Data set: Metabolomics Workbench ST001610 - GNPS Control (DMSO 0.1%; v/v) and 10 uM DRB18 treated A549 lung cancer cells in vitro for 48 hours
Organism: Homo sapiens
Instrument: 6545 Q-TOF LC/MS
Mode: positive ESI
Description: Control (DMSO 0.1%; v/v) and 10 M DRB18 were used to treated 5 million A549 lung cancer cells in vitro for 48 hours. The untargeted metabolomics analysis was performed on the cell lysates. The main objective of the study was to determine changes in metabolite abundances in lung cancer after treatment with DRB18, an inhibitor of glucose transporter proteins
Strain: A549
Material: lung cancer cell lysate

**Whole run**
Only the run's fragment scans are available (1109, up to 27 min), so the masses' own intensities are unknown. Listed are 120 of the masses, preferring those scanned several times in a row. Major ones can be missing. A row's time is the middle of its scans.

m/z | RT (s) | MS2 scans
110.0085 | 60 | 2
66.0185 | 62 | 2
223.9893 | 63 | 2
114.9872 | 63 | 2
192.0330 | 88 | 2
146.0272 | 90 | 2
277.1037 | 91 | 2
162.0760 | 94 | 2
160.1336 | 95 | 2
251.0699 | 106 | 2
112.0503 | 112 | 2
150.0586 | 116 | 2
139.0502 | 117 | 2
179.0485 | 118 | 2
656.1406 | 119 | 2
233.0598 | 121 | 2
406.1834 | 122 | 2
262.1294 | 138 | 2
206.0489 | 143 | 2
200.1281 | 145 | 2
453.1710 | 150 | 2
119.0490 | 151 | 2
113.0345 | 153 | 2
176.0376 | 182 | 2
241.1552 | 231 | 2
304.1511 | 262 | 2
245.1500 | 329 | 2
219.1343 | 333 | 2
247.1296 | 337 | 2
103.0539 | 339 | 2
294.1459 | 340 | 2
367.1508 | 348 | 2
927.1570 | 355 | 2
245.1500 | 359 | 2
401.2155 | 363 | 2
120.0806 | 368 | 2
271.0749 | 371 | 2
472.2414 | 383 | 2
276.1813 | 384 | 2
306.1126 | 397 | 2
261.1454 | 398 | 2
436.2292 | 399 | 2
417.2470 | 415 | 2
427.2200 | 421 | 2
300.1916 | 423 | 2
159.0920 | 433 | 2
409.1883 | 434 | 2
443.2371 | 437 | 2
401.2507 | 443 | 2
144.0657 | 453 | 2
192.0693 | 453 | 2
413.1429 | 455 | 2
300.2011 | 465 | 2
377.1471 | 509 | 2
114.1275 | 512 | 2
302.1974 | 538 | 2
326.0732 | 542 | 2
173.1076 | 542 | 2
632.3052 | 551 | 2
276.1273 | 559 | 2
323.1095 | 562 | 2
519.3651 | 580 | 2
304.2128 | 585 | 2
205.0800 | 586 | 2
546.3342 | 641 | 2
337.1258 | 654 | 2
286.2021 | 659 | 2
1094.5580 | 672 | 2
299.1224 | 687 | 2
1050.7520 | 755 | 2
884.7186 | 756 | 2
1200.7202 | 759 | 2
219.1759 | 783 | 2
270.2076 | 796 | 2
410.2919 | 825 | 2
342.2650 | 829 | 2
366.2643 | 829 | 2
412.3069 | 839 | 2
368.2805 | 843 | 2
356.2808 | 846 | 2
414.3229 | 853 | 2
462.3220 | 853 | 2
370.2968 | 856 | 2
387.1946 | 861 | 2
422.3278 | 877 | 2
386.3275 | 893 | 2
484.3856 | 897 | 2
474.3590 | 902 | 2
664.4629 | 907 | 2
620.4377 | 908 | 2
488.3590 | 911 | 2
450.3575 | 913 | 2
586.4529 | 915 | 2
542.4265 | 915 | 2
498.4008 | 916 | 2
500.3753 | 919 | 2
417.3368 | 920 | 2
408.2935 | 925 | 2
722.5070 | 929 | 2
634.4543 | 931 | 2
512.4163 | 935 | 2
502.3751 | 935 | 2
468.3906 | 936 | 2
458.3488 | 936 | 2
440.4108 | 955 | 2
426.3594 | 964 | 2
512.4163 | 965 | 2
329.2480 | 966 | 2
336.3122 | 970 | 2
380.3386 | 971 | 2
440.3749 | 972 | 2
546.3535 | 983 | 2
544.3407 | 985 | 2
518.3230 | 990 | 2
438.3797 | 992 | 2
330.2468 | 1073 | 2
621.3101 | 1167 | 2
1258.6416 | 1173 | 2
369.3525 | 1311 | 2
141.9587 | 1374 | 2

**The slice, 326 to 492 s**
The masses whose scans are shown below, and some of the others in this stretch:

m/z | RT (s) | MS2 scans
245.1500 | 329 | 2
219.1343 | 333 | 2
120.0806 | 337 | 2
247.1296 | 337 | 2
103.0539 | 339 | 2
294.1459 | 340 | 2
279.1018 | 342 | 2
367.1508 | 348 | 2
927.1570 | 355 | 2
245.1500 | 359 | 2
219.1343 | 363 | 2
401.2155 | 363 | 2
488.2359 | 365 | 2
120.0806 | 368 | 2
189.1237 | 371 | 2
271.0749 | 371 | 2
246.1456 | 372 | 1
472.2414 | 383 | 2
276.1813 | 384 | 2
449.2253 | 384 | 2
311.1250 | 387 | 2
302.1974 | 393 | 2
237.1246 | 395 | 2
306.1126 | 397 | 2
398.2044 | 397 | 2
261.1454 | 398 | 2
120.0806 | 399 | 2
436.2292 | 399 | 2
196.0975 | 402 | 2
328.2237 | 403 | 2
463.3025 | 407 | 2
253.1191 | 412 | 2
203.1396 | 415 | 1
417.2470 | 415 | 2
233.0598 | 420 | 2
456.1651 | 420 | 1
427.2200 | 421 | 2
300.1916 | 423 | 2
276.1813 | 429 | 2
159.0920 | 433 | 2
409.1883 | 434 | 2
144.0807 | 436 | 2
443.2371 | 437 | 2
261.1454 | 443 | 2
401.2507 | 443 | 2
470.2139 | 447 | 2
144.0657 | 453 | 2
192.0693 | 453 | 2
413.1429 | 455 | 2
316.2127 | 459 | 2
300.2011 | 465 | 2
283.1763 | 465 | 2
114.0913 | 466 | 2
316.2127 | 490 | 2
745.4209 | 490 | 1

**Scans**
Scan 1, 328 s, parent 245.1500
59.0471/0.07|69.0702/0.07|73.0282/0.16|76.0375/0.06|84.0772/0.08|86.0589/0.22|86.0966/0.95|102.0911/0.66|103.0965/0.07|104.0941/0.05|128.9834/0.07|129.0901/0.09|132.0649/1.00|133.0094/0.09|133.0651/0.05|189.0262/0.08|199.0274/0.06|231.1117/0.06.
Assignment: Ion C11H21N2O4+, likely [M+H]+ of C11H20N2O4; structure open. Confidence 0.93. Class: Carboxylic acids and derivatives.
Ranked candidates for C11H20N2O4 [M+H]+:
CC(C)CC(N)C(=O)N1CC(O)CC1C(=O)O: 21%
isoleucyl-hydroxyproline, CCC(C)C(N)C(=O)N1CC(O)CC1C(=O)O: 15%
none of these: 64%
Assigned peaks:
69.0702 C5H9+
73.0282 C3H5O2+
86.0966 C5H12N+
102.0911 C5H12NO+
129.0901 C7H13O2+
132.0649 C5H10NO3+
133.0651 C9H9O+

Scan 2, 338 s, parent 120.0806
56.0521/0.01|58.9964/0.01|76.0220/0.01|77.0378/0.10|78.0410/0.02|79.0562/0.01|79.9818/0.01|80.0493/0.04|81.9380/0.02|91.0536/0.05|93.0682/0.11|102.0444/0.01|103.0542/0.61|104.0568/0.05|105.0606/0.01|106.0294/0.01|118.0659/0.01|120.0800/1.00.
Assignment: Composition C8H10N+; not identified further. Possibly formed in the source. Confidence 0.95.
Assigned peaks:
77.0378 C6H5+
80.0493 C5H6N+
91.0536 C7H7+
103.0542 C8H7+
120.0800 precursor

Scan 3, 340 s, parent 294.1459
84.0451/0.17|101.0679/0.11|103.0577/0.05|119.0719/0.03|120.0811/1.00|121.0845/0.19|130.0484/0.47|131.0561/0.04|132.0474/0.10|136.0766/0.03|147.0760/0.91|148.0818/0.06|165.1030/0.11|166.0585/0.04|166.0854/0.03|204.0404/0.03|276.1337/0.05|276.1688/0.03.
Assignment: Phe-Gln, NC(=O)CCC(NC(=O)C(N)Cc1ccccc1)C(=O)O or a close isomer (C14H19N3O4, [M+H]+). Confidence 0.90. Class: Carboxylic acids and derivatives.
Assigned peaks:
84.0451 C4H6NO+
120.0811 C8H10N+
147.0760 C5H11N2O3+
276.1337 C14H18N3O3+

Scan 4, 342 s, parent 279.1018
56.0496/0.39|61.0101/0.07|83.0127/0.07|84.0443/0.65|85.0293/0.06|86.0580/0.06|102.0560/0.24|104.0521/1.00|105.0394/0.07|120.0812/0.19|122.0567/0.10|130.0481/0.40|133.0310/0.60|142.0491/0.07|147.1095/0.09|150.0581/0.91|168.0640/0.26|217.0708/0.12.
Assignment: gamma-Glutamylmethionine, C10H18N2O5S, [M+H]+, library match (level 2). SMILES CSCCC(N=C(O)CCC(N)C(=O)O)C(=O)O. Class: Carboxylic acids and derivatives.
Assigned peaks:
56.0496 C3H6N+
61.0101 C2H5S+
84.0443 C4H6NO+
104.0521 C4H10NS+
133.0310 C5H9O2S+ from *C(CCSC)C(=O)O
150.0581 C5H12NO2S+

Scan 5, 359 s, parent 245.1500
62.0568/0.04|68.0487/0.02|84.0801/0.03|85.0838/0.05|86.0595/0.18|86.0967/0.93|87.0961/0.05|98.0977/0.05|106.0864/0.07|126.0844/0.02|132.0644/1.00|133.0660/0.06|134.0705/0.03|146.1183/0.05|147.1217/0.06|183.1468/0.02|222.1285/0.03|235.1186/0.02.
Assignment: Ion C11H21N2O4+, likely [M+H]+ of C11H20N2O4; structure open. Confidence 0.98. Class: Carboxylic acids and derivatives.
Ranked candidates for C11H20N2O4 [M+H]+:
CC(C)CC(N)C(=O)N1CC(O)CC1C(=O)O: 51%
isoleucyl-hydroxyproline, CCC(C)C(N)C(=O)N1CC(O)CC1C(=O)O: 13%
none of these: 36%
Assigned peaks:
86.0595 C4H8NO+
86.0967 C5H12N+
106.0864 C4H12NO2+
132.0644 C5H10NO3+
146.1183 C7H16NO2+

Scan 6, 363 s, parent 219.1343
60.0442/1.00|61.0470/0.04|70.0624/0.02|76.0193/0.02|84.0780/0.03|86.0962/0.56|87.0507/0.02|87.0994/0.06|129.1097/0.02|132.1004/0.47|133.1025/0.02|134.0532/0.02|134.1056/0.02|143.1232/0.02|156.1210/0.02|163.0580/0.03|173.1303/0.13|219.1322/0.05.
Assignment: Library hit: Serylleucine; C9H18N2O4; [M+H]+; CC(C)CC(NC(=O)C(N)CO)C(=O)O. A positional isomer or stereoisomer could give the same spectrum. Belongs to Carboxylic acids and derivatives.
Assigned peaks:
60.0442 C2H6NO+
86.0962 C5H12N+
219.1322 precursor

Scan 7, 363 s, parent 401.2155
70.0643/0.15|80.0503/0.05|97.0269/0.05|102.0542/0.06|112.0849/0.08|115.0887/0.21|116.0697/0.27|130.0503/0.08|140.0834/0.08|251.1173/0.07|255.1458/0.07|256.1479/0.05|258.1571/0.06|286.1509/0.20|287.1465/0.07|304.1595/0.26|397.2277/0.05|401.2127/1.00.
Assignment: Ion C16H29N6O6+, likely [M+H]+ of C16H28N6O6; structure open. Confidence 0.94. Class: Polypeptides.
Assigned peaks:
70.0643 C4H8N+
80.0503 C5H6N+
97.0269 C3H3N3O+•
102.0542 C4H8NO2+
116.0697 C5H10NO2+
130.0503 C5H8NO3+
251.1173 C14H13N5+•
255.1458 C11H19N4O3+
286.1509 C11H20N5O4+
287.1465 C10H19N6O4+
304.1595 C11H22N5O5+
401.2127 precursor

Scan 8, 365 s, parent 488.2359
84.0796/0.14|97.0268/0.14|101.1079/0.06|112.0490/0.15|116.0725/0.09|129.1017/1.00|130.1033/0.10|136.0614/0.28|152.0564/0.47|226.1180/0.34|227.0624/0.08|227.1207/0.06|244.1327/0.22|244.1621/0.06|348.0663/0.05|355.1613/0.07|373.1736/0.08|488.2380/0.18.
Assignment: Ion C20H34N5O9+, likely [M+H]+ of C20H33N5O9; structure open. Confidence 0.94. Class: Polypeptides.
Ranked candidates for C20H33N5O9 [M+H]+:
Ac-SDKP, CC(=O)NC(CO)C(=O)NC(CC(=O)O)C(=O)NC(CCCCN)C(=O)N1CCCC1C(=O)O: 50%
NCCCCC(NC(=O)C(CC(=O)O)NC(=O)C(N)CCC(=O)O)C(=O)N1CCCC1C(=O)O (in silico): 6%
none of these: 44%
Assigned peaks:
97.0268 C3H3N3O+•
101.1079 C5H13N2+
129.1017 C6H13N2O+
136.0614 C5H6N5+
152.0564 C5H6N5O+
226.1180 C10H16N3O3+
227.0624 C4H11N4O7+
244.1327 C15H18NO2+
355.1613 C15H23N4O6+
488.2380 precursor

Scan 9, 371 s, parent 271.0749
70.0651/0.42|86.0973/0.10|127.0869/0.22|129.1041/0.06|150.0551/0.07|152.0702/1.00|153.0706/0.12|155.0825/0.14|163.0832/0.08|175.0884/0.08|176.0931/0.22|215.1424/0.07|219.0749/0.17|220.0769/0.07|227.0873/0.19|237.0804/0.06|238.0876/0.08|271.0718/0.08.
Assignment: Tentative composition C11H15N2O4S+. Confidence 0.77.
Ranked candidates for C11H14N2O4S [M+H]+:
Cc1ncc(CO)c(C2NC(C(=O)O)CS2)c1O: 35%
Cc1ncc(CO)c(C=NC(CS)C(=O)O)c1O (in silico): 5%
none of these: 60%
Assigned peaks:
70.0651 C4H8N+
127.0869 C6H11N2O+
150.0551 C8H8NO2+
152.0702 C8H10NO2+
176.0931 C10H12N2O+•
219.0749 C11H11N2O3+
271.0718 precursor

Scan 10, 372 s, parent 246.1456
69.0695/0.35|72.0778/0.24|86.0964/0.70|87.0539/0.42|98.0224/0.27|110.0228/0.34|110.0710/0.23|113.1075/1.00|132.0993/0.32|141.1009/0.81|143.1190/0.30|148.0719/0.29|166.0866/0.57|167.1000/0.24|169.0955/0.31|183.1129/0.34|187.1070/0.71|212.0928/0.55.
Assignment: Ion C10H20N3O4+, likely [M+H]+ of C10H19N3O4; structure open. Confidence 0.76. Class: Carboxylic acids and derivatives.
Ranked candidates for C10H19N3O4 [M+H]+:
Asn-Leu, CC(C)CC(NC(=O)C(N)CC(N)=O)C(=O)O: 15%
Asparaginyl-Isoleucine, CCC(C)C(NC(=O)C(N)CC(N)=O)C(=O)O: 13%
none of these: 72%
Assigned peaks:
69.0695 C5H9+
86.0964 C5H12N+
110.0228 C5H4NO2+
110.0710 C5H8N3+
113.1075 C6H13N2+
148.0719 C4H10N3O3+
166.0866 C9H12NO2+
183.1129 C9H15N2O2+
187.1070 C8H15N2O3+

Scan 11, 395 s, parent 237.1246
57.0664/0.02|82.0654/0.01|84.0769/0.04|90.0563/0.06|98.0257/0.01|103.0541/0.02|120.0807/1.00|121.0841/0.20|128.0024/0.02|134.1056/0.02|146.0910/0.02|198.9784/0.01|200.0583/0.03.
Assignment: Tentative composition C12H17N2O3+. This spectrum alone may not be enough to confirm it. Confidence 0.69.
Assigned peaks:
120.0807 C8H10N+

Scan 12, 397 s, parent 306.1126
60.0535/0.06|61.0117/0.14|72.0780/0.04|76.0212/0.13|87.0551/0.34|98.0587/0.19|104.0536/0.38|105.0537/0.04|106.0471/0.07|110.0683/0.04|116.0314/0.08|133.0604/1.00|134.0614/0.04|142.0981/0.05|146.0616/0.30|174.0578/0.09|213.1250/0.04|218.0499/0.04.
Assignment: Tentatively N(alpha)-acetyl-methionyl-asparagine, CSCCC(NC(C)=O)C(=O)NC(CC(N)=O)C(=O)O or a related isomer (C11H19N3O5S, [M+H]+). Confidence 0.65. Class: Carboxylic acids and derivatives.
Assigned peaks:
76.0212 C2H6NS+
87.0551 C3H7N2O+
104.0536 C4H10NS+
105.0537 C4H9O3+
133.0604 C4H9N2O3+
142.0981 C6H12N3O+
174.0578 C7H12NO2S+

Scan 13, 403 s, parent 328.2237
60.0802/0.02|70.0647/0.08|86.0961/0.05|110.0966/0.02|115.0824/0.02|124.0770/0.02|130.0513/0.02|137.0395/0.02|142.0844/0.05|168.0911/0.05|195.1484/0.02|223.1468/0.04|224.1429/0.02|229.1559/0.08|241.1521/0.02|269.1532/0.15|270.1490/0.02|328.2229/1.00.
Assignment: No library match. No formula scored well. By mass alone: 110.0966 C7H12N+, 86.0961 C5H12N+, 70.0647 C4H8N+, 60.0802 C3H10N+. Commonly read as 86.0961 (leucine or isoleucine immonium), 70.0647 (proline immonium), though other structures fit.

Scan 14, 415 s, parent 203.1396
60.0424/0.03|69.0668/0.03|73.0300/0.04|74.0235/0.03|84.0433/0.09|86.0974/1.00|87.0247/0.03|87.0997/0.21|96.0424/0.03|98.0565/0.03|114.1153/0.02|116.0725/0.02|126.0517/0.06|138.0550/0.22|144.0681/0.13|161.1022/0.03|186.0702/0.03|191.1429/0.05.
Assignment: Tentative composition C9H19N2O3+. This spectrum alone may not be enough to confirm it.

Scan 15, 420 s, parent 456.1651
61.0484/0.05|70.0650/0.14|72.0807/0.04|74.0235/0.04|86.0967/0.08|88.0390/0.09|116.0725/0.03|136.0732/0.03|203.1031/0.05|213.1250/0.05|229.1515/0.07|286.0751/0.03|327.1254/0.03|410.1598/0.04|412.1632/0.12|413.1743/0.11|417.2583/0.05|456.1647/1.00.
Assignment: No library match. No formula scored well. By mass alone: 88.0390 C3H6NO2+, 86.0967 C5H12N+, 74.0235 C2H4NO2+, 72.0807 C4H10N+, 70.0650 C4H8N+. Commonly read as 86.0967 (leucine or isoleucine immonium), 70.0650 (proline immonium), though other structures fit.

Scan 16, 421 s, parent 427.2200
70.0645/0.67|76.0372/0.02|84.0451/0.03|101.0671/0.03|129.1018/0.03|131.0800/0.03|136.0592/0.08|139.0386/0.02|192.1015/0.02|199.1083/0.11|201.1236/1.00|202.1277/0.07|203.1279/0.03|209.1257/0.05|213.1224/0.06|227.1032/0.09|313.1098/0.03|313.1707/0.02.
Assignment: Tentative composition C19H31N4O7+. Confidence 0.67.
Ranked candidates for C19H30N4O7 [M+H]+:
O=C(O)CCCNC(=O)C1CCCN1C(=O)C(CCC(=O)O)NC(=O)C1CCCN1 (in silico): 14%
none of these: 86%
Assigned peaks:
70.0645 C4H8N+
199.1083 C9H15N2O3+
201.1236 C9H17N2O3+
213.1224 C10H17N2O3+
227.1032 C10H15N2O4+

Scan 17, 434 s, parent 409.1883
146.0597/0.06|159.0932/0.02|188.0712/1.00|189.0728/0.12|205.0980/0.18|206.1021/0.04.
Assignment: Composition C22H25N4O4+; not identified further. Confidence 0.99. Class: Indoles and derivatives.
Assigned peaks:
146.0597 C9H8NO+
188.0712 C11H10NO2+
205.0980 C11H13N2O2+

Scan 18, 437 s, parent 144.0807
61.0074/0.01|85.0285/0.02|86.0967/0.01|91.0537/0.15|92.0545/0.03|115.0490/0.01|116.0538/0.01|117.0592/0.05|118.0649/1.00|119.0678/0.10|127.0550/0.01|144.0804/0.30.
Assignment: Tentative composition C10H10N+. Confidence 0.76.
Assigned peaks:
91.0537 C7H7+
118.0649 C8H8N+
144.0804 precursor

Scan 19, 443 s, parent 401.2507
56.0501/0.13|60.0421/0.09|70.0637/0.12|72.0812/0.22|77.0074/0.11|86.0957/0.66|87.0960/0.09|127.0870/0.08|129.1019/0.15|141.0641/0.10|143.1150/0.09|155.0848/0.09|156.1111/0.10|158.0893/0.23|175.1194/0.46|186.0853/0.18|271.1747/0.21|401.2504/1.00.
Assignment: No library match. No formula scored well. By mass alone: 155.0848 C12H11+, 127.0870 C6H11N2O+, 86.0957 C5H12N+, 72.0812 C4H10N+, 56.0501 C3H6N+. Commonly read as 86.0957 (leucine or isoleucine immonium), though other structures fit.

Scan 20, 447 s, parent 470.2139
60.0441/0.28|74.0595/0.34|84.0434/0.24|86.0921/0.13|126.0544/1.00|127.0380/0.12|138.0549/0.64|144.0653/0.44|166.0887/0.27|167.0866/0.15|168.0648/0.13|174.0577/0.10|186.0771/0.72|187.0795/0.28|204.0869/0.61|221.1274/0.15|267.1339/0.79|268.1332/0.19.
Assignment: Ion C21H32N3O9+, likely [M+H]+ of C21H31N3O9; structure open. Confidence 0.97. Class: Carboxylic acids and derivatives.
Ranked candidates for C21H31N3O9 [M+H]+:
CC(=O)NC1C(OC(C)C(N)C(=O)NC(Cc2ccccc2)C(=O)O)OC(CO)C(O)C1O (in silico): 22%
none of these: 78%
Assigned peaks:
60.0441 C2H6NO+
74.0595 C3H8NO+
84.0434 C4H6NO+
126.0544 C6H8NO2+
127.0380 C6H7O3+
138.0549 C7H8NO2+
144.0653 C6H10NO3+
168.0648 C8H10NO3+
204.0869 C8H14NO5+
221.1274 C12H17N2O2+
267.1339 C13H19N2O4+

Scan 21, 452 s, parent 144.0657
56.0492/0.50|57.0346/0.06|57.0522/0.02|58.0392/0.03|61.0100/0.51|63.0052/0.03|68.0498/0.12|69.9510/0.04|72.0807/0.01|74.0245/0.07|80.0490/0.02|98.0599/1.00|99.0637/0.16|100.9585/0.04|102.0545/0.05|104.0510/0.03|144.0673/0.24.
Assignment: Composition C6H10NO3+; not identified further. Confidence 0.96. Class: Carboxylic acids and derivatives. Possibly formed in the source.
Assigned peaks:
56.0492 C3H6N+
68.0498 C4H6N+
74.0245 C2H4NO2+
98.0599 C5H8NO+
102.0545 C4H8NO2+

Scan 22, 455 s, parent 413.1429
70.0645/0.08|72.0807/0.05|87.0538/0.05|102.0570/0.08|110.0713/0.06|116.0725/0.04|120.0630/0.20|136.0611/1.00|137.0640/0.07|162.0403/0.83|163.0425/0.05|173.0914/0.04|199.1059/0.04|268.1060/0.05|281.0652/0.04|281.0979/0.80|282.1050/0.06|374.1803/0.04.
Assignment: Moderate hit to N6-Threonylcarbamoyladenosine, CC(O)C(NC(=O)Nc1ncnc2c1ncn2C1OC(CO)C(O)C1O)C(=O)O; C15H20N6O8 as [M+H]+. The formula is firmer than the structure. (Nucleosides, nucleotides, and analogues / Purine nucleosides).
Assigned peaks:
282.1050 C7H16N5O7+

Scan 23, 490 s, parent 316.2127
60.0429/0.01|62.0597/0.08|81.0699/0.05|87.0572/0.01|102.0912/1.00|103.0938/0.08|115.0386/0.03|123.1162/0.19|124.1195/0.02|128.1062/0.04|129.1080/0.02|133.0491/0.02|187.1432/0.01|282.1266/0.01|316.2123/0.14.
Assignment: Ion C16H30NO5+, likely [M+H]+ of C16H29NO5; structure open. Confidence 0.90. Class: Fatty Acyls.
Ranked candidates for C16H29NO5 [M+H]+:
COC(=O)CCC(=O)OCCN1C(C)(C)CC(O)CC1(C)C: 11%
CC1(C)CC(OC(=O)CCCC(=O)O)CC(C)(C)N1CCO (in silico): 3%
COC(=O)CCC(=O)OC1CC(C)(C)N(CCO)C(C)(C)C1 (in silico): 3%
none of these: 83%
Assigned peaks:
62.0597 C2H8NO+
81.0699 C6H9+
102.0912 C5H12NO+
123.1162 C9H15+
128.1062 C7H14NO+
316.2123 precursor

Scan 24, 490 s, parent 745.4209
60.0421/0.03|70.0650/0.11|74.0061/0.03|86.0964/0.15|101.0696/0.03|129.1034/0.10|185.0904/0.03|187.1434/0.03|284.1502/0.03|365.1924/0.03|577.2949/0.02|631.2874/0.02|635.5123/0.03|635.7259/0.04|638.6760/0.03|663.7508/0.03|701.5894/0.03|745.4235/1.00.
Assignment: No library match. No formula scored well. By mass alone: 86.0964 C5H12N+, 70.0650 C4H8N+. Commonly read as 86.0964 (leucine or isoleucine immonium), 70.0650 (proline immonium), though other structures fit.

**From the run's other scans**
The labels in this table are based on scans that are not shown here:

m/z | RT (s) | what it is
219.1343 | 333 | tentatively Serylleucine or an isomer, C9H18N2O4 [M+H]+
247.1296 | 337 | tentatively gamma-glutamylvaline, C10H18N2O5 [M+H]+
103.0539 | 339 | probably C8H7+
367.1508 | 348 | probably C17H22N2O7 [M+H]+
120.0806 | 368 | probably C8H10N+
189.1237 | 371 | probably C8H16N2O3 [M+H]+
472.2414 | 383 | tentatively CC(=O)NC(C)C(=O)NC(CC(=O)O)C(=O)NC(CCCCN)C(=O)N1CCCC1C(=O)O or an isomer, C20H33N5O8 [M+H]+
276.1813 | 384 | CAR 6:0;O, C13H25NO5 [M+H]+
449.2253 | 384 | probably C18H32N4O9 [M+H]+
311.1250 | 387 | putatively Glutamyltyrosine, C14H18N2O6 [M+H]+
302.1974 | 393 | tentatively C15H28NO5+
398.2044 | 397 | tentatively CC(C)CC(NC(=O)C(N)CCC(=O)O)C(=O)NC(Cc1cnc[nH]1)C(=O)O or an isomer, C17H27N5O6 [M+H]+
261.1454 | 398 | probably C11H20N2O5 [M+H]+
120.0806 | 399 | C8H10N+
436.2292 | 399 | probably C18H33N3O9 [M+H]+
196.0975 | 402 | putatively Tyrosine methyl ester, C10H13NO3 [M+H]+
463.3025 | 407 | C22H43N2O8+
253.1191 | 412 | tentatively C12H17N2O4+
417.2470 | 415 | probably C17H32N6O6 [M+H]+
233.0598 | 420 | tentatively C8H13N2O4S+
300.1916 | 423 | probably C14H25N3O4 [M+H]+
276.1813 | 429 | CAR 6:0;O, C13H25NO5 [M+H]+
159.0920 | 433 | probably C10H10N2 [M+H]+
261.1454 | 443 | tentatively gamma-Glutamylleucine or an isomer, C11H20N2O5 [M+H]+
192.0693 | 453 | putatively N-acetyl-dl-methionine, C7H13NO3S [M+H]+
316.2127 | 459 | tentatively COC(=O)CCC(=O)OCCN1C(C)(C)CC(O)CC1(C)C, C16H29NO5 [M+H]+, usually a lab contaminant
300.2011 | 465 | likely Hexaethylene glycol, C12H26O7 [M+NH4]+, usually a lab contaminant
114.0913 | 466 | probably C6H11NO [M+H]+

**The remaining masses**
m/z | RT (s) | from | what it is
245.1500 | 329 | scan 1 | probably C11H20N2O4 [M+H]+
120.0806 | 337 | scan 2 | probably C8H10N+
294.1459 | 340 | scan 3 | Phe-Gln or an isomer, C14H19N3O4 [M+H]+
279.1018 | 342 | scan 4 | putatively gamma-Glutamylmethionine, C10H18N2O5S [M+H]+
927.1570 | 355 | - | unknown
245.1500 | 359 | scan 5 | probably C11H20N2O4 [M+H]+
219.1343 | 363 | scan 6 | putatively Serylleucine or an isomer, C9H18N2O4 [M+H]+
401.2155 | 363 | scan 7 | probably C16H28N6O6 [M+H]+
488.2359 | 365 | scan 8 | probably C20H33N5O9 [M+H]+
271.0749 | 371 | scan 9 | tentatively C11H15N2O4S+
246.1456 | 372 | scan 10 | probably C10H19N3O4 [M+H]+
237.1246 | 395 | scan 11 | tentatively C12H17N2O3+
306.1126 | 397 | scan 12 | tentatively N(alpha)-acetyl-methionyl-asparagine or an isomer, C11H19N3O5S [M+H]+
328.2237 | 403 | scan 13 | unknown
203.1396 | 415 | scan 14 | tentatively C9H19N2O3+
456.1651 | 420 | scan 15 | unknown
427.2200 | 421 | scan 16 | tentatively C19H31N4O7+
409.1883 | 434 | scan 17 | C22H25N4O4+
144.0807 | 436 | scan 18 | tentatively C10H10N+
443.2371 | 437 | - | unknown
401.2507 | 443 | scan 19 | unknown
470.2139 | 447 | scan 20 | probably C21H31N3O9 [M+H]+
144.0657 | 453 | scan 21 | C6H10NO3+
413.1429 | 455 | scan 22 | tentatively N6-Threonylcarbamoyladenosine or an isomer, C15H20N6O8 [M+H]+
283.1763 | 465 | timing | probably [M+H]+ of the molecule that gives 300.2011 (likely Hexaethylene glycol), usually a lab contaminant
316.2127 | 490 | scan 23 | probably C16H29NO5 [M+H]+
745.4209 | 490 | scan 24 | unknown

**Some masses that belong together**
- At 465 s, 2 masses probably come from one molecule, likely Hexaethylene glycol (C12H26O7), usually a lab contaminant: 300.2011 [M+NH4]+ and 283.1763 [M+H]+.